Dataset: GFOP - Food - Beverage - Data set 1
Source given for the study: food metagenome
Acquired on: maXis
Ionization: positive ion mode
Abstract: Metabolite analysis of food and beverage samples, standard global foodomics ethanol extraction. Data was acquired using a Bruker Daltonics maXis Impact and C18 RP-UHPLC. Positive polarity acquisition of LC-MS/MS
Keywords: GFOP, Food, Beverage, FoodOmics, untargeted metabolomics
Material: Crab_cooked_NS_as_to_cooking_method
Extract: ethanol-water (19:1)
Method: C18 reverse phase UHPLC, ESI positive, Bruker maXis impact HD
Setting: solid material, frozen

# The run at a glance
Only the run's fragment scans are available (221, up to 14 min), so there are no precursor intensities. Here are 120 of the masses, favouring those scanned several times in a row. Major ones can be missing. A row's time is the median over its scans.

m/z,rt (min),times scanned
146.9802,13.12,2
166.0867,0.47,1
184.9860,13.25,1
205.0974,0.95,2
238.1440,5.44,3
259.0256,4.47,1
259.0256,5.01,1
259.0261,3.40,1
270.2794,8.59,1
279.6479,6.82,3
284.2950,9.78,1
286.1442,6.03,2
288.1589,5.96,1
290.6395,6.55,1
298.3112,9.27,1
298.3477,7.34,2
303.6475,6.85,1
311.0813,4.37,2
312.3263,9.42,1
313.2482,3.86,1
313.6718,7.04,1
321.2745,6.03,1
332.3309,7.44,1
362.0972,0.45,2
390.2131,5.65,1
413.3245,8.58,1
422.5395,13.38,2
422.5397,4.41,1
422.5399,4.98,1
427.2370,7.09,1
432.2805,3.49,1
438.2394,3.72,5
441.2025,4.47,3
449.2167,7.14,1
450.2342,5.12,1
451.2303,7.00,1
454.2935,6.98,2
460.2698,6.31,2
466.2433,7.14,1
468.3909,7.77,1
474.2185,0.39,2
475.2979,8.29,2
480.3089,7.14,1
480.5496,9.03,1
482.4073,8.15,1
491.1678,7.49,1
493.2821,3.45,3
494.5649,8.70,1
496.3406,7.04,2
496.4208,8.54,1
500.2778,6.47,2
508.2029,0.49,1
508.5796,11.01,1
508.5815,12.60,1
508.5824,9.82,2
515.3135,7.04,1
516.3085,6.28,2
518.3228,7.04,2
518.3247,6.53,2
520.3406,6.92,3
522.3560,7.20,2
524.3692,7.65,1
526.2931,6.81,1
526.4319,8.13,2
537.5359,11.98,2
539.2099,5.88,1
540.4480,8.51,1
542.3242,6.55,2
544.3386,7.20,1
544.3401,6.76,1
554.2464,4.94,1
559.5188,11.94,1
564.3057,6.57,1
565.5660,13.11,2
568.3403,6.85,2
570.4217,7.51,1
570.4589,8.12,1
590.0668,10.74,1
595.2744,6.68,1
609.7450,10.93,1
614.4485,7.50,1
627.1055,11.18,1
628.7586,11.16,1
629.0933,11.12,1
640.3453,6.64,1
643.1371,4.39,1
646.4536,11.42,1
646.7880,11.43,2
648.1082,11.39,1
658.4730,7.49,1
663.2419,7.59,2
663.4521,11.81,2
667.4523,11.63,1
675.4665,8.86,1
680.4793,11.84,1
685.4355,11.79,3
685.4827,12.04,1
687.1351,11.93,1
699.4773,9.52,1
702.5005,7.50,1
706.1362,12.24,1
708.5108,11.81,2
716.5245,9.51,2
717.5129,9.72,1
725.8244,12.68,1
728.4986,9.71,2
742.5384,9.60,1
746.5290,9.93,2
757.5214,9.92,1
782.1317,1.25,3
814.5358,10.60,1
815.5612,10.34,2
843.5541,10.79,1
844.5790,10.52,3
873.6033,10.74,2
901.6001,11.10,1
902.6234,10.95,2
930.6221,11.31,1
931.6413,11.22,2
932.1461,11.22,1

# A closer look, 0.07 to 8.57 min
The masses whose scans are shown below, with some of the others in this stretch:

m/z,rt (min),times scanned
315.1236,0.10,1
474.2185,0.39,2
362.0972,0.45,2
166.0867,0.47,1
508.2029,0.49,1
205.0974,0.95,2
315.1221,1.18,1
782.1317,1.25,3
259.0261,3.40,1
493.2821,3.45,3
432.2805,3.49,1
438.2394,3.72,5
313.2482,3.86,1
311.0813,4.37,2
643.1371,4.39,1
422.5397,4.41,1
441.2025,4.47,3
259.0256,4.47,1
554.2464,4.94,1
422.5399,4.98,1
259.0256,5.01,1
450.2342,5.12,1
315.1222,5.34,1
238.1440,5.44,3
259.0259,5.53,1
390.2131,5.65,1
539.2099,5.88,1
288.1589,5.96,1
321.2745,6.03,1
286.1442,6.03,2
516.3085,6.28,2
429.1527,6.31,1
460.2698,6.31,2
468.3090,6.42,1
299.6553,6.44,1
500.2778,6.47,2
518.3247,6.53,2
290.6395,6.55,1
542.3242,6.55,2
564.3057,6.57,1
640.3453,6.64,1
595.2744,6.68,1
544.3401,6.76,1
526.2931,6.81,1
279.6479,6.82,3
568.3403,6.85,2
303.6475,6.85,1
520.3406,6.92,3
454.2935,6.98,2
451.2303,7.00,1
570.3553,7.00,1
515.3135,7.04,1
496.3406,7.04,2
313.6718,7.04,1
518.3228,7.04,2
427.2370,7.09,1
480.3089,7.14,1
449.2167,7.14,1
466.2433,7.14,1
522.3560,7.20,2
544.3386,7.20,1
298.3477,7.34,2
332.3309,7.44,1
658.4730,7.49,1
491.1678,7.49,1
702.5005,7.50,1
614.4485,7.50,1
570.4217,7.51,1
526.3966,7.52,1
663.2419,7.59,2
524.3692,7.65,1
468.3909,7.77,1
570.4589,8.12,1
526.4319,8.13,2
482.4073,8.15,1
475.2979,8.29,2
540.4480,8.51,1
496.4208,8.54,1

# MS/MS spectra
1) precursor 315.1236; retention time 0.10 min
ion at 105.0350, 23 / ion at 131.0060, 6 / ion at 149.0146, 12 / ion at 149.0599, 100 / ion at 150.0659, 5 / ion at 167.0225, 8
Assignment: Diethylene glycol dibenzoate, O=C(OCCOCCOC(=O)c1ccccc1)c1ccccc1 or a close isomer (C18H18O5, [M+H]+). (p = 0.94).
Assigned peaks:
  149.0599 = C9H9O2+
Chance of each structure for C18H18O5 [M+H]+:
  Diethylene glycol dibenzoate, O=C(OCCOCCOC(=O)c1ccccc1)c1ccccc1 0.41
  something else 0.59

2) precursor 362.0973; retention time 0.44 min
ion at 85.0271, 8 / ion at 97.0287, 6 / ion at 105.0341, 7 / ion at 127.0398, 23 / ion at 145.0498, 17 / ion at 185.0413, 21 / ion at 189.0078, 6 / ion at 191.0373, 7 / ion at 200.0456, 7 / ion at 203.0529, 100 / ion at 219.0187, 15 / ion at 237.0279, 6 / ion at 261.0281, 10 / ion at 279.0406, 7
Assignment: Small ions: 127.0398 C6H7O3+, 97.0287 C5H5O2+.

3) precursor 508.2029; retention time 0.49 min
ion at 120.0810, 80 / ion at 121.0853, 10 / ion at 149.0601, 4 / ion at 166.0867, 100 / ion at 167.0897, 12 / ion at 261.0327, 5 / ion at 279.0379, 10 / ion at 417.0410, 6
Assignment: Tentative composition C21H34NO13+. Another ion of the same compound would help confirm this. (p = 0.72).
Assigned peaks:
  166.0867 = C9H12NO2+
  149.0601 = C9H9O2+
  120.0810 = C8H10N+

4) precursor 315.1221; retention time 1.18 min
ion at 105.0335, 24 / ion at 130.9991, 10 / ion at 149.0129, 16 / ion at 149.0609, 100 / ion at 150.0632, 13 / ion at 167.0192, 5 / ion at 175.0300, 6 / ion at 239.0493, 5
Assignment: Diethylene glycol dibenzoate, O=C(OCCOCCOC(=O)c1ccccc1)c1ccccc1 or a close isomer (C18H18O5, [M+H]+). (p = 0.94).
Assigned peaks:
  149.0609 = C9H9O2+
  130.9991 = C4H3O5+
  105.0335 = C7H5O+
Chance of each structure for C18H18O5 [M+H]+:
  Diethylene glycol dibenzoate, O=C(OCCOCCOC(=O)c1ccccc1)c1ccccc1 0.41
  something else 0.59

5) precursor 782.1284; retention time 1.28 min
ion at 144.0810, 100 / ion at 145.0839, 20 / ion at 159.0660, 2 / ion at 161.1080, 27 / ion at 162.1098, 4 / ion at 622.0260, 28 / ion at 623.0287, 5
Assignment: Small ions: 161.1080 C10H13N2+, 144.0810 C10H10N+.

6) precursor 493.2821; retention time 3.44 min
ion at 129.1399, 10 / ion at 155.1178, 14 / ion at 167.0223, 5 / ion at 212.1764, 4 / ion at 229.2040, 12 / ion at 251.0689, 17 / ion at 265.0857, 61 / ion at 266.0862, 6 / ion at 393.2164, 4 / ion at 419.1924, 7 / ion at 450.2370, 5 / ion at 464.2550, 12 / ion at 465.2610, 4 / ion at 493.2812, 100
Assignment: [M+H]+ of C28H36N4O4; a weak lead is O=C1C2c3cc(ccc3OC2c2ccc(O)cc2)C2CC(O)=NCCCN1CCCCNCCCN2 or something close to it. (p = 0.51).
Assigned peaks:
  493.2812 = C28H37N4O4+ precursor
  464.2550 = C27H34N3O4+ (loss of CH3N)
  265.0857 = C15H11N3O2+•
  229.2040 = C11H25N4O+
  212.1764 = C11H22N3O+
  155.1178 = C8H15N2O+
  129.1399 = C7H17N2+
Chance of each structure for C28H36N4O4 [M+H]+:
  O=C1C2c3cc(ccc3OC2c2ccc(O)cc2)C2CC(O)=NCCCN1CCCCNCCCN2 0.35
  O=C1CC2NCCCNCCCCN(CCCN1)C(=O)C=Cc1ccc(O)c(c1)Oc1ccc2cc1 0.12
  O=C1CC2NCCCNCCCCN(CCCN1)C(=O)C1c3c(cccc32)OC1c1ccc(O)cc1 0.11
  O=C1CC2NCCCCNCCCN(CCCN1)C(=O)C1c3cc2ccc3OC1c1ccc(O)cc1 0.06
  something else 0.36

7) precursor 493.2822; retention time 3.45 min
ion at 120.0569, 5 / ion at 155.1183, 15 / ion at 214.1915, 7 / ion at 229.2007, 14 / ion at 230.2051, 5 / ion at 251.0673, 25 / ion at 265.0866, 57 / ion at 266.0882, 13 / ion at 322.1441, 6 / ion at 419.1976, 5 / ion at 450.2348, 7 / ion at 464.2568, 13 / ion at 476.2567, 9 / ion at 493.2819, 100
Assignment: [M+H]+ of C28H36N4O4; a weak lead is O=C1C2c3cc(ccc3OC2c2ccc(O)cc2)C2CC(O)=NCCCN1CCCCNCCCN2 or something close to it. (p = 0.51).
Assigned peaks:
  493.2819 = C28H37N4O4+ precursor
  476.2567 = C28H34N3O4+ (loss of NH3)
  464.2568 = C27H34N3O4+ (loss of CH3N)
  419.1976 = C25H27N2O4+ (loss of C3H10N2)
  265.0866 = C17H13O3+
  214.1915 = C11H24N3O+
  155.1183 = C8H15N2O+
  120.0569 = C6H6N3+
Chance of each structure for C28H36N4O4 [M+H]+:
  O=C1C2c3cc(ccc3OC2c2ccc(O)cc2)C2CC(O)=NCCCN1CCCCNCCCN2 0.35
  O=C1CC2NCCCNCCCCN(CCCN1)C(=O)C=Cc1ccc(O)c(c1)Oc1ccc2cc1 0.12
  O=C1CC2NCCCNCCCCN(CCCN1)C(=O)C1c3c(cccc32)OC1c1ccc(O)cc1 0.11
  O=C1CC2NCCCCNCCCN(CCCN1)C(=O)C1c3cc2ccc3OC1c1ccc(O)cc1 0.06
  something else 0.36

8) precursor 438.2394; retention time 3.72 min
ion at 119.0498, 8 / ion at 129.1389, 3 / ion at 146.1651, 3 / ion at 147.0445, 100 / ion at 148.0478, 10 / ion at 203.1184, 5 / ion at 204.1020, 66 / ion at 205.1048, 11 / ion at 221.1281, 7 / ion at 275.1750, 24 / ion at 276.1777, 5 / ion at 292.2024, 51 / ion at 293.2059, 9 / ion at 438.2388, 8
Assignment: Dicoumaroyl Spermidine, C25H31N3O4, [M+H]+, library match (level 2). SMILES C(=CC(=O)NCCCCNCCCNC(=O)C=Cc1ccc(O)cc1)c1ccc(O)cc1. Class: Benzenoids > Benzene and substituted derivatives.
Assigned peaks:
  438.2388 = C25H32N3O4+ precursor
  292.2024 = C16H26N3O2+
  204.1020 = C12H14NO2+ (piece *CCCNC(=O)C=Cc1ccc(O)cc1)
  203.1184 = C12H15N2O+
  147.0445 = C9H7O2+ coumaroyl acylium
  146.1651 = C7H20N3+
  129.1389 = C7H17N2+
  119.0498 = C8H7O+ (piece *C=Cc1ccc(O)cc1)

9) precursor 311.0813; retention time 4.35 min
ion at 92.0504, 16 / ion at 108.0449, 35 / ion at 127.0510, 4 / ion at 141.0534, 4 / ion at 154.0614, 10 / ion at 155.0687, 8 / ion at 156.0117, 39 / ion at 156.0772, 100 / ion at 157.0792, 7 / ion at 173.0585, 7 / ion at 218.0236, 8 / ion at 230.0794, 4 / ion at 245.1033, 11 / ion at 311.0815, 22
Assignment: Likely Sulfadimethoxine, COc1cc(NS(=O)(=O)c2ccc(N)cc2)nc(OC)n1 (C12H14N4O4S, [M+H]+). (p = 0.79). Class: Benzene and substituted derivatives.
Assigned peaks:
  311.0815 = C12H15N4O4S+ precursor
  218.0236 = C6H8N3O4S+ (piece *S(=O)(=O)Nc1cc(OC)nc(OC)n1)
  156.0772 = C6H10N3O2+ (piece *Nc1cc(OC)nc(OC)n1)
  156.0117 = C6H6NO2S+ (piece *S(=O)(=O)c1ccc(N)cc1)
  154.0614 = C6H8N3O2+ (piece *Nc1cc(OC)nc(OC)n1)
  108.0449 = C6H6NO+
  92.0504 = C6H6N+ (piece *c1ccc(N)cc1)
Chance of each structure for C12H14N4O4S [M+H]+:
  Sulfadimethoxine, COc1cc(NS(=O)(=O)c2ccc(N)cc2)nc(OC)n1 0.79
  sulphamoprine, COc1cc(OC)nc(NS(=O)(=O)c2ccc(N)cc2)n1 0.09
  Sulfadoxine, COc1ncnc(NS(=O)(=O)c2ccc(N)cc2)c1OC 0.05
  something else 0.07

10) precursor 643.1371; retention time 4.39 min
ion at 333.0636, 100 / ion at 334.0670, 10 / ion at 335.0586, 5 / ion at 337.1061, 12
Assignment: Comes out with scan 9, and the two masses fit one molecule, C12H14N4O4S, as [M+H]+ there and [2M+Na]+ here. That would make the ion C24H28N8NaO8S2+.

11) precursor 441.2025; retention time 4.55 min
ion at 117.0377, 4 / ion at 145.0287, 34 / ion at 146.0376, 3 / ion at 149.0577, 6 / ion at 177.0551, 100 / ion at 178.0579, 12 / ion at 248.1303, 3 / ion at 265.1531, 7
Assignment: Level 3: C24H28N2O6 | [M+H]+ | Diferuloyl putrescine or isomer | COc1cc(C=CC(=O)NCCCCNC(=O)C=Cc2ccc(O)c(OC)c2)ccc1O. Compound class: Benzenoids > Phenols.
Assigned peaks:
  177.0551 = C10H9O3+
  145.0287 = C9H5O2+

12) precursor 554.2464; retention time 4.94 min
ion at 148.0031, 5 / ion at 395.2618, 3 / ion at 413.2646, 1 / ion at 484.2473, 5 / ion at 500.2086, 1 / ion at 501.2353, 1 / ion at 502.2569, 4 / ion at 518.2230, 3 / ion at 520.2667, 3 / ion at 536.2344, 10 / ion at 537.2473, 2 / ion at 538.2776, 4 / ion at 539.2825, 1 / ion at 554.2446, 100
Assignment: Formula C27H33FN7O3P ([M+H]+), rings plus double bonds: 15. No structure assigned.
Assigned peaks:
  554.2446 = C27H34FN7O3P+ precursor
  518.2230 = C27H31N6O3P+•
  395.2618 = C24H32FN4+

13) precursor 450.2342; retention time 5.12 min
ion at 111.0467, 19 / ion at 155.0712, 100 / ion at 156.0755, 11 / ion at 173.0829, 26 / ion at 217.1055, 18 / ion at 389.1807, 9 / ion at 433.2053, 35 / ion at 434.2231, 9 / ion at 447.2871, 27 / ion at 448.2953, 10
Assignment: Tentative composition C20H36NO10+. Another ion of the same compound would help confirm this.

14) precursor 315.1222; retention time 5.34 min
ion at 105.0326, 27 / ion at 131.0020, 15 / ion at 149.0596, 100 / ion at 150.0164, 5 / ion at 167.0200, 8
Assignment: Likely Diethylene glycol dibenzoate, O=C(OCCOCCOC(=O)c1ccccc1)c1ccccc1 (C18H18O5, [M+H]+). A better scan would help confirm this. (p = 0.76).
Assigned peaks:
  149.0596 = C9H9O2+ (piece *CCOC(=O)c1ccccc1)
Chance of each structure for C18H18O5 [M+H]+:
  Diethylene glycol dibenzoate, O=C(OCCOCCOC(=O)c1ccccc1)c1ccccc1 0.76
  something else 0.24

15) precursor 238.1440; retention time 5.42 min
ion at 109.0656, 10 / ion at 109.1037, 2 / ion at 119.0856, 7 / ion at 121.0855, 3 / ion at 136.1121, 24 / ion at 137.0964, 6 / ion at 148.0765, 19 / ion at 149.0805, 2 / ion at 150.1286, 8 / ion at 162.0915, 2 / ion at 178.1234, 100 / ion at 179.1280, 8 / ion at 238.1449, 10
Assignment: Ion C13H20NO3+, likely [M+H]+ of C13H19NO3; structure open. (p = 0.86).
Assigned peaks:
  238.1449 = C13H20NO3+ precursor
  178.1234 = C11H16NO+ (loss of C2H4O2)
  150.1286 = C10H16N+ (loss of C3H4O3)
  148.0765 = C9H10NO+ (loss of C4H10O2)
  137.0964 = C9H13O+
  136.1121 = C9H14N+
  119.0856 = C9H11+
  109.0656 = C7H9O+

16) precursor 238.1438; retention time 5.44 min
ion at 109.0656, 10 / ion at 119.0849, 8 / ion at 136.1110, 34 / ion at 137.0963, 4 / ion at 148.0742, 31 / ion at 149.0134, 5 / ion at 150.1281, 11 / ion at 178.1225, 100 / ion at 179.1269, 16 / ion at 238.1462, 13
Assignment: Ion C13H20NO3+, likely [M+H]+ of C13H19NO3; structure open. A better scan would help confirm this. (p = 0.82).
Assigned peaks:
  238.1462 = C13H20NO3+ precursor
  178.1225 = C11H16NO+ (loss of C2H4O2)
  150.1281 = C10H16N+ (loss of C3H4O3)
  109.0656 = C7H9O+

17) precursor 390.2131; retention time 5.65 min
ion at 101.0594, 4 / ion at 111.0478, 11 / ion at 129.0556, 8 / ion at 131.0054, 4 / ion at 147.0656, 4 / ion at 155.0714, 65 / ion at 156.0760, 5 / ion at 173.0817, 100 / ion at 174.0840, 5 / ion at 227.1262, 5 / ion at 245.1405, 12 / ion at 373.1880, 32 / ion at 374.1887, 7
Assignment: Ion C18H32NO8+, likely [M+NH4]+ of C18H28O8; structure open. (p = 0.98). Class: Carboxylic acids and derivatives.
Assigned peaks:
  373.1880 = C18H29O8+ (loss of NH3)
  173.0817 = C8H13O4+
  155.0714 = C8H11O3+
  129.0556 = C6H9O3+
  101.0594 = C5H9O2+
Chance of each structure for C18H28O8 [M+NH4]+:
  O=C1CCCCC(=O)OCCOC(=O)CCCCC(=O)OCCCCO1 (in silico) 0.11
  something else 0.89

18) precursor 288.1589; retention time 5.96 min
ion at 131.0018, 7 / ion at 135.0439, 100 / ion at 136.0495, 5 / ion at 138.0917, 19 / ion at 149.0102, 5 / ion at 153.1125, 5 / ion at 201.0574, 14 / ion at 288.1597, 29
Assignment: Tentative composition C17H22NO3+. A better scan would help confirm this. (p = 0.77).
Assigned peaks:
  288.1597 = C17H22NO3+ precursor
  138.0917 = C8H12NO+
  135.0439 = C8H7O2+

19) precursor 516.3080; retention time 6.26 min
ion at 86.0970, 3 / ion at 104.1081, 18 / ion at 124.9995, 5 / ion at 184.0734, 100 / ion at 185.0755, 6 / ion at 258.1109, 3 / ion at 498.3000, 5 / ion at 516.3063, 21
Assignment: lysophosphatidylcholine; LPC 18:4; C26H46NO7P; [M+H]+. Double-bond position and branching are not determined.
Assigned peaks:
  516.3063 = C26H47NO7P+ precursor
  498.3000 = C26H45NO6P+ (loss of H2O)
  184.0734 = C5H15NO4P+
  124.9995 = C2H6O4P+
  104.1081 = C5H14NO+

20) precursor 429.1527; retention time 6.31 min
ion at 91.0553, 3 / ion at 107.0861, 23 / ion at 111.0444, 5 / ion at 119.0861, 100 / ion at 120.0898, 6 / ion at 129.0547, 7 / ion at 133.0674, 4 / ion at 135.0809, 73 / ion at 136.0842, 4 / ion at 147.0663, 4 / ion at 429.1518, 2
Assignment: Small ions: 135.0809 C9H11O+, 119.0861 C9H11+, 107.0861 C8H11+.

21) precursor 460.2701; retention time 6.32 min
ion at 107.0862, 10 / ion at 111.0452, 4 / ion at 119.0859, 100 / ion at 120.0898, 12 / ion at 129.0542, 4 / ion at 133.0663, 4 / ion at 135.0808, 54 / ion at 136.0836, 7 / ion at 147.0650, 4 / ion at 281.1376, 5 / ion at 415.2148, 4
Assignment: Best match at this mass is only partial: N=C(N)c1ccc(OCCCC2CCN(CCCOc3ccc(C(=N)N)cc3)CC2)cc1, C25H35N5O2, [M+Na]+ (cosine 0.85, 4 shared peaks). Small ions: 135.0808 C9H11O+, 119.0859 C9H11+, 107.0862 C8H11+.

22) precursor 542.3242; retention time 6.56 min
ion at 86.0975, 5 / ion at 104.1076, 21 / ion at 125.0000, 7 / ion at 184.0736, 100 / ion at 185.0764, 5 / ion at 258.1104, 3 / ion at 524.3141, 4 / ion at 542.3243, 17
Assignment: [M+H]+ of LPC 20:5, C28H48NO7P (rule-based lipid annotation).
Assigned peaks:
  542.3243 = C28H49NO7P+ precursor
  184.0736 = C5H15NO4P+
  125.0000 = C2H6O4P+
  104.1076 = C5H14NO+
  86.0975 = C5H12N+

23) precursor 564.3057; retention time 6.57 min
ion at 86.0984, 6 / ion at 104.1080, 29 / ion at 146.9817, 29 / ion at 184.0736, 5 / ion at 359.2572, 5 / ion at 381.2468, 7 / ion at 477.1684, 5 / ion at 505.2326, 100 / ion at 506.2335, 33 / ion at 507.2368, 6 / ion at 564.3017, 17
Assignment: Comes out with scan 22, and together they fit one molecule, C28H48NO7P, as [M+H]+ there and [M+Na]+ here. So this ion is probably C28H48NNaO7P+.

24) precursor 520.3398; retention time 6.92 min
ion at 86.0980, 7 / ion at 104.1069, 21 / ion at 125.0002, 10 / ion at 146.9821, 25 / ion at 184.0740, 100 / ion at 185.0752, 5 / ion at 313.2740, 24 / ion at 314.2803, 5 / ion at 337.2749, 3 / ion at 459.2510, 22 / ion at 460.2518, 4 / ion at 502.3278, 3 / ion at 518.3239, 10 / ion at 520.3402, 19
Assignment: Tentatively the lipid LPC 18:2 (C26H50NO7P, [M+H]+). (p = 0.54).
Assigned peaks:
  520.3402 = C26H51NO7P+ precursor
  313.2740 = C19H37O3+
  184.0740 = C5H15NO4P+
  125.0002 = C2H6O4P+
  104.1069 = C5H14NO+

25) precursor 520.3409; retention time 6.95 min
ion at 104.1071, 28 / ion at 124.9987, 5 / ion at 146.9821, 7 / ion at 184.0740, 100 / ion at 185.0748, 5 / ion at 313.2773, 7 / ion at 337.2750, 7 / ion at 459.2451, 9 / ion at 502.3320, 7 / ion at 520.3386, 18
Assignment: Tentatively the lipid LPC 18:2 (C26H50NO7P, [M+H]+). (p = 0.54).
Assigned peaks:
  520.3386 = C26H51NO7P+ precursor
  502.3320 = C26H49NO6P+ (loss of H2O)
  337.2750 = C21H37O3+
  184.0740 = C5H15NO4P+
  104.1071 = C5H14NO+

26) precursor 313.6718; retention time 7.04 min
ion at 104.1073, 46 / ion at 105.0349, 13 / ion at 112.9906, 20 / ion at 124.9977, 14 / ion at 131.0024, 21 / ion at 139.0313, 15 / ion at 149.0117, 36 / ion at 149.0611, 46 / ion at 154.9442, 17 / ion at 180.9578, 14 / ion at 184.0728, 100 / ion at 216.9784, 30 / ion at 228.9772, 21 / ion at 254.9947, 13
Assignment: Small ions: 104.1073 C5H14NO+. Often a marker: 104.1073 (choline); isomers are possible.

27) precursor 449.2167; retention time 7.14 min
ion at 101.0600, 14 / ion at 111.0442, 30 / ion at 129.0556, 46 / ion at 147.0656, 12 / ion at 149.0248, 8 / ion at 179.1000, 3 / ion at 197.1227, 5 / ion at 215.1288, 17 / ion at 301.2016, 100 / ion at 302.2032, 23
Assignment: Tentative composition C24H33O8+. A better scan would help confirm this. (p = 0.77).
Assigned peaks:
  301.2016 = C16H29O5+
  215.1288 = C11H19O4+
  149.0248 = C8H5O3+
  147.0656 = C6H11O4+
  129.0556 = C6H9O3+
  111.0442 = C6H7O2+
  101.0600 = C5H9O2+

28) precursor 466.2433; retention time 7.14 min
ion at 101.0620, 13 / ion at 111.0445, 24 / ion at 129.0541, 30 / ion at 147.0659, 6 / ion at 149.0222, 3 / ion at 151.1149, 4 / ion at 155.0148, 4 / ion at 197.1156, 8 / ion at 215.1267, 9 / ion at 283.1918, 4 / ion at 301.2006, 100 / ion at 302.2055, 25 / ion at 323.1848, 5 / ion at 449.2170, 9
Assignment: Tentative composition C24H36NO8+. Another ion of the same compound would help confirm this.

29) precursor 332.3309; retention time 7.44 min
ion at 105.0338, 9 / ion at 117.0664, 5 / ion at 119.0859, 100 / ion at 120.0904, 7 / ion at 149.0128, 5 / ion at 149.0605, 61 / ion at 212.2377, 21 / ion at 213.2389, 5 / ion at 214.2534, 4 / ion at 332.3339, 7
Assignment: Likely dodecyl-[(4-ethylphenyl)methyl]-dimethylazanium, CCCCCCCCCCCC[N+](C)(C)Cc1ccc(CC)cc1 or a close isomer (C23H42N, [M]+). (p = 0.75). Class: Benzene and substituted derivatives.
Assigned peaks:
  332.3339 = C23H42N+ precursor
  214.2534 = C14H32N+
  212.2377 = C14H30N+
  119.0859 = C9H11+

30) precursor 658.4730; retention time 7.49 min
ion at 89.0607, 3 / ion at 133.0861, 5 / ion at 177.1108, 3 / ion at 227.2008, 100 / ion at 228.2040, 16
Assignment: Likely CCCCCCCCCCCC(=O)OCCOCCOCCOCCOCCOCCOCCOCCOCCOCCO or a close isomer (C32H64O12, [M+NH4]+). (p = 0.75). Class: Fatty Acyls.
Assigned peaks:
  227.2008 = C14H27O2+
  133.0861 = C6H13O3+

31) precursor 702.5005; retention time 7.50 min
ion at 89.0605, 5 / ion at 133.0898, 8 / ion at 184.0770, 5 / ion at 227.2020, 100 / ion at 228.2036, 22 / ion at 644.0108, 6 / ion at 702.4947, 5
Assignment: Likely CCCCCCCCCCCC(=O)OCCOCCOCCOCCOCCOCCOCCOCCOCCOCCOCCO or a close isomer (C34H68O13, [M+NH4]+). (p = 0.74). Class: Fatty Acyls.
Assigned peaks:
  227.2020 = C14H27O2+
  184.0770 = C12H10NO+
  89.0605 = C4H9O2+

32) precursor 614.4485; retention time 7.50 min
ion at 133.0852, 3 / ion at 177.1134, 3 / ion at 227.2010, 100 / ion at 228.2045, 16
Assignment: Likely CCCCCCCCCCCC(=O)OCCOCCOCCOCCOCCOCCOCCOCCOCCO or a close isomer (C30H60O11, [M+NH4]+). (p = 0.72). Class: Fatty Acyls.
Assigned peaks:
  227.2010 = C14H27O2+

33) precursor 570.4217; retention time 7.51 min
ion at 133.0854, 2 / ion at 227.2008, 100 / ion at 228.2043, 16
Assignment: Likely CCCCCCCCCCCC(=O)OCCOCCOCCOCCOCCOCCOCCOCCO or a close isomer (C28H56O10, [M+NH4]+). (p = 0.76). Class: Fatty Acyls.
Assigned peaks:
  227.2008 = C14H27O2+

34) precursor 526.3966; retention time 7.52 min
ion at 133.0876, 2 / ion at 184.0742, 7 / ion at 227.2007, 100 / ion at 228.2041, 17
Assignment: Likely CCCCCCCCCCCC(=O)OCCOCCOCCOCCOCCOCCOCCO or a close isomer (C26H52O9, [M+NH4]+). (p = 0.73). Class: Fatty Acyls.
Assigned peaks:
  227.2007 = C14H27O2+

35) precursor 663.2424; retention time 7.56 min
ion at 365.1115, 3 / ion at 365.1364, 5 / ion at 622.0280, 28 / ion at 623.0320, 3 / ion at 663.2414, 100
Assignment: Tentative composition C34H40NaO12+.

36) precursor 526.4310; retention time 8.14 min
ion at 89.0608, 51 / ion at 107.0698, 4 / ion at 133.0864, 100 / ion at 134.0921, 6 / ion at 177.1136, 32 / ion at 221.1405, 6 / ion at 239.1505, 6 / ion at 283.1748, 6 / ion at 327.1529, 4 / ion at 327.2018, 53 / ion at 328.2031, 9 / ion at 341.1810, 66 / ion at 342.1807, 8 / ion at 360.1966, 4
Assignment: Ion C27H60NO8+, likely [M+NH4]+ of C27H56O8; structure open. (p = 0.87). Class: Organooxygen compounds.
Assigned peaks:
  327.2018 = C14H31O8+
  239.1505 = C10H23O6+
Chance of each structure for C27H56O8 [M+NH4]+:
  CCCCCCCCCCCCCOCCOCCOCCOCCOCCOCCOCCO 0.18
  CCCCCCCCCCCC(C)OCCOCCOCCOCCOCCOCCOCCO (in silico) 0.06
  something else 0.76

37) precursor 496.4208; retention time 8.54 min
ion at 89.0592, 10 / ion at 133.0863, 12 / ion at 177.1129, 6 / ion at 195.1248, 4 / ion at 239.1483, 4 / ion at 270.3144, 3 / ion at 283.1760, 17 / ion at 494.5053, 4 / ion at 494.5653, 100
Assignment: Ion C26H58NO7+, likely [M+NH4]+ of C26H54O7; structure open. Some main peaks are unassigned, so the spectrum may be mixed.

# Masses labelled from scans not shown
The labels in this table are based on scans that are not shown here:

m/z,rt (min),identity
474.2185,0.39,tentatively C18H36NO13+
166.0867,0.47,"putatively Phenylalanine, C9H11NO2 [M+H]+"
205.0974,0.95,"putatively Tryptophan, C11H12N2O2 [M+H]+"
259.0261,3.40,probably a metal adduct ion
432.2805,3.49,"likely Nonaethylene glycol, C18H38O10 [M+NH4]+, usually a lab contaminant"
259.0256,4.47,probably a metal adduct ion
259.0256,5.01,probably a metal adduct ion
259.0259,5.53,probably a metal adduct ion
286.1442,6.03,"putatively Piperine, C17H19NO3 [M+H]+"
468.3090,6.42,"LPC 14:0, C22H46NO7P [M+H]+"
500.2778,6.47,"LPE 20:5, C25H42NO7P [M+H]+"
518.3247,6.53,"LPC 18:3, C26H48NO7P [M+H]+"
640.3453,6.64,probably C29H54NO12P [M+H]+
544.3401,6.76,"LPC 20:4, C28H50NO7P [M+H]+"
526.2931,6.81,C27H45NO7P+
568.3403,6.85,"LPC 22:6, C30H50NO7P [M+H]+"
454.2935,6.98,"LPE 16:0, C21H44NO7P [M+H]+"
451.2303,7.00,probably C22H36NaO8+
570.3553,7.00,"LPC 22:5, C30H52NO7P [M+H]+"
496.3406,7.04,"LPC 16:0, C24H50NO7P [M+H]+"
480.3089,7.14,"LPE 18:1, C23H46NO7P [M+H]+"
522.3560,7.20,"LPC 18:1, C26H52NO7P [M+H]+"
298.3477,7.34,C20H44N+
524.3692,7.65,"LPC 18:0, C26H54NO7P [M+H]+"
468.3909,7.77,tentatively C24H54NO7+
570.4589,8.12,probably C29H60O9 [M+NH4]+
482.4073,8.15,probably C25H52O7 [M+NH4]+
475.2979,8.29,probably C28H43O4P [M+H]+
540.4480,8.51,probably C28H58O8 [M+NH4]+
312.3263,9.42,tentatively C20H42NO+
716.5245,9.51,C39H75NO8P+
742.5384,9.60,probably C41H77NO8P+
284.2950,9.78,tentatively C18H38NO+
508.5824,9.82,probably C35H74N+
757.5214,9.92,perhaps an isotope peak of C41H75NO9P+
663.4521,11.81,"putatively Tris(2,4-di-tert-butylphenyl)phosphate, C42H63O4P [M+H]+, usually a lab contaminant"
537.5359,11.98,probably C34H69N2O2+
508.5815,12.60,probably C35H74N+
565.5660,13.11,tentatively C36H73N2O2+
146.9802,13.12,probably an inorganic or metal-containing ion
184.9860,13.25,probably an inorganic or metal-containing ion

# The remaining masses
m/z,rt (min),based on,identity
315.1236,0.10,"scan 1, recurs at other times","Diethylene glycol dibenzoate or an isomer, C18H18O5 [M+H]+, usually a lab contaminant (perhaps background, or a peak's tail)"
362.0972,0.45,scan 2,unlabelled
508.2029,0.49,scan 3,tentatively C21H34NO13+
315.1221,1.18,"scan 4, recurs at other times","Diethylene glycol dibenzoate or an isomer, C18H18O5 [M+H]+, usually a lab contaminant (perhaps background, or a peak's tail)"
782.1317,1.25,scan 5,unlabelled
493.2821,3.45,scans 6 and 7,"tentatively O=C1C2c3cc(ccc3OC2c2ccc(O)cc2)C2CC(O)=NCCCN1CCCCNCCCN2 or an isomer, C28H36N4O4 [M+H]+"
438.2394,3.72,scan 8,"putatively Dicoumaroyl Spermidine, C25H31N3O4 [M+H]+"
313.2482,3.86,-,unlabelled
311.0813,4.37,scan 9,"likely Sulfadimethoxine, C12H14N4O4S [M+H]+, often an added standard"
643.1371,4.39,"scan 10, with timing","probably [2M+Na]+ of the molecule that gives 311.0813 (likely Sulfadimethoxine), often an added standard"
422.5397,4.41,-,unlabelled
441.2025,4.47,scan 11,"tentatively Diferuloyl putrescine or an isomer, C24H28N2O6 [M+H]+"
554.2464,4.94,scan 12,probably C27H33FN7O3P [M+H]+
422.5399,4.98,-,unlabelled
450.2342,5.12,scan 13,tentatively C20H36NO10+
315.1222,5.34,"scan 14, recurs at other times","likely Diethylene glycol dibenzoate, C18H18O5 [M+H]+, usually a lab contaminant (perhaps background, or a peak's tail)"
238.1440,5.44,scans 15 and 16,probably C13H19NO3 [M+H]+
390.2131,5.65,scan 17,probably C18H28O8 [M+NH4]+
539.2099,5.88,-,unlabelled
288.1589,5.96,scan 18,tentatively C17H22NO3+
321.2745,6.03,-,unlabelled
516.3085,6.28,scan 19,"LPC 18:4, C26H46NO7P [M+H]+"
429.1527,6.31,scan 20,unlabelled
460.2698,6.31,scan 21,unlabelled
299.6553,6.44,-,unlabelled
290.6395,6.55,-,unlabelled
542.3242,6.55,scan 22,"LPC 20:5, C28H48NO7P [M+H]+"
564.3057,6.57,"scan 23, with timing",probably [M+Na]+ of the molecule that gives 542.3242 (LPC 20:5)
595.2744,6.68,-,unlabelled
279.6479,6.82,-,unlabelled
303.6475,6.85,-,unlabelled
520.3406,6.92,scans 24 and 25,"tentatively LPC 18:2, C26H50NO7P [M+H]+"
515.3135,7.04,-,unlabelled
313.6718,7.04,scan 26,unlabelled
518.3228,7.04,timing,probably [M+Na]+ of the molecule that gives 496.3406 (LPC 16:0)
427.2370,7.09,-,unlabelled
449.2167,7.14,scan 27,tentatively C24H33O8+
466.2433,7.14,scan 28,tentatively C24H36NO8+
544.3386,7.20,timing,probably [M+Na]+ of the molecule that gives 522.3560 (LPC 18:1)
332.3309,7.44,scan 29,"likely dodecyl-[(4-ethylphenyl)methyl]-dimethylazanium or an isomer, C23H42N [M]+, usually a lab contaminant"
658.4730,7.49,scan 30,"likely CCCCCCCCCCCC(=O)OCCOCCOCCOCCOCCOCCOCCOCCOCCOCCO or an isomer, C32H64O12 [M+NH4]+, usually a lab contaminant"
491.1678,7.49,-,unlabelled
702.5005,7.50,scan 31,"likely CCCCCCCCCCCC(=O)OCCOCCOCCOCCOCCOCCOCCOCCOCCOCCOCCO or an isomer, C34H68O13 [M+NH4]+, usually a lab contaminant"
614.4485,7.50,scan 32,"likely CCCCCCCCCCCC(=O)OCCOCCOCCOCCOCCOCCOCCOCCOCCO or an isomer, C30H60O11 [M+NH4]+, usually a lab contaminant"
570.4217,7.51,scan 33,"likely CCCCCCCCCCCC(=O)OCCOCCOCCOCCOCCOCCOCCOCCO or an isomer, C28H56O10 [M+NH4]+, usually a lab contaminant"
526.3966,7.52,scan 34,"likely CCCCCCCCCCCC(=O)OCCOCCOCCOCCOCCOCCOCCO or an isomer, C26H52O9 [M+NH4]+, usually a lab contaminant"
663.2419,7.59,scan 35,tentatively C34H40NaO12+
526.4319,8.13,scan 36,probably C27H56O8 [M+NH4]+
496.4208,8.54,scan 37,probably C26H54O7 [M+NH4]+ (the spectrum may be mixed)
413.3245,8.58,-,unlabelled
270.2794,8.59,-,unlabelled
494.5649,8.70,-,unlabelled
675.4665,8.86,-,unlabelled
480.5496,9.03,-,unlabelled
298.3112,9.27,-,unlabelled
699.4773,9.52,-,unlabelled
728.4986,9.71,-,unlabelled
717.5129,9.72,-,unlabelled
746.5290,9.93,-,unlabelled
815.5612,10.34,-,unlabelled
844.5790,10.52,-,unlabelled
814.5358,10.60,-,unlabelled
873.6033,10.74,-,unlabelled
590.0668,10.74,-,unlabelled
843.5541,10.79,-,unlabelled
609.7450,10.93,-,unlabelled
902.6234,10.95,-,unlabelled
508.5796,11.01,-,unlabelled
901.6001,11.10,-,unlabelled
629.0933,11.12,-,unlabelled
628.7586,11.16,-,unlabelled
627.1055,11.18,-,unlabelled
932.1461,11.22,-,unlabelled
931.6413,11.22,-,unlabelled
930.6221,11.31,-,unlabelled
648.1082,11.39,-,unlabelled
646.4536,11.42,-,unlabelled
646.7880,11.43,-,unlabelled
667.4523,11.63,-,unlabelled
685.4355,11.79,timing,"probably [M+Na]+ of the molecule that gives 663.4521 (putatively Tris(2,4-di-tert-butylphenyl)phosphate), usually a lab contaminant"
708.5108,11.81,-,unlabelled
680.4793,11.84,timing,"probably [M+NH4]+ of the molecule that gives 663.4521 (putatively Tris(2,4-di-tert-butylphenyl)phosphate), usually a lab contaminant"
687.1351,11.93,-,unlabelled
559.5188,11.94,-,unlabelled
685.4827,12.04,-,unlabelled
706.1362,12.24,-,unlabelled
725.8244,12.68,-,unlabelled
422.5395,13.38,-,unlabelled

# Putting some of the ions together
- At 4.37 min, 2 masses probably come from one molecule, likely Sulfadimethoxine (C12H14N4O4S), often an added standard: 311.0813 [M+H]+ and 643.1371 [2M+Na]+.
- At 6.55 min, 2 masses probably come from one molecule, LPC 20:5 (C28H48NO7P): 542.3242 [M+H]+ and 564.3057 [M+Na]+.
- At 7.04 min, 2 masses probably come from one molecule, LPC 16:0 (C24H50NO7P): 496.3406 [M+H]+ and 518.3228 [M+Na]+.
- At 7.20 min, 2 masses probably come from one molecule, LPC 18:1 (C26H52NO7P): 522.3560 [M+H]+ and 544.3386 [M+Na]+.
- At 11.81 min, 3 masses probably come from one molecule, putatively Tris(2,4-di-tert-butylphenyl)phosphate (C42H63O4P), usually a lab contaminant: 663.4521 [M+H]+, 685.4355 [M+Na]+ and 680.4793 [M+NH4]+.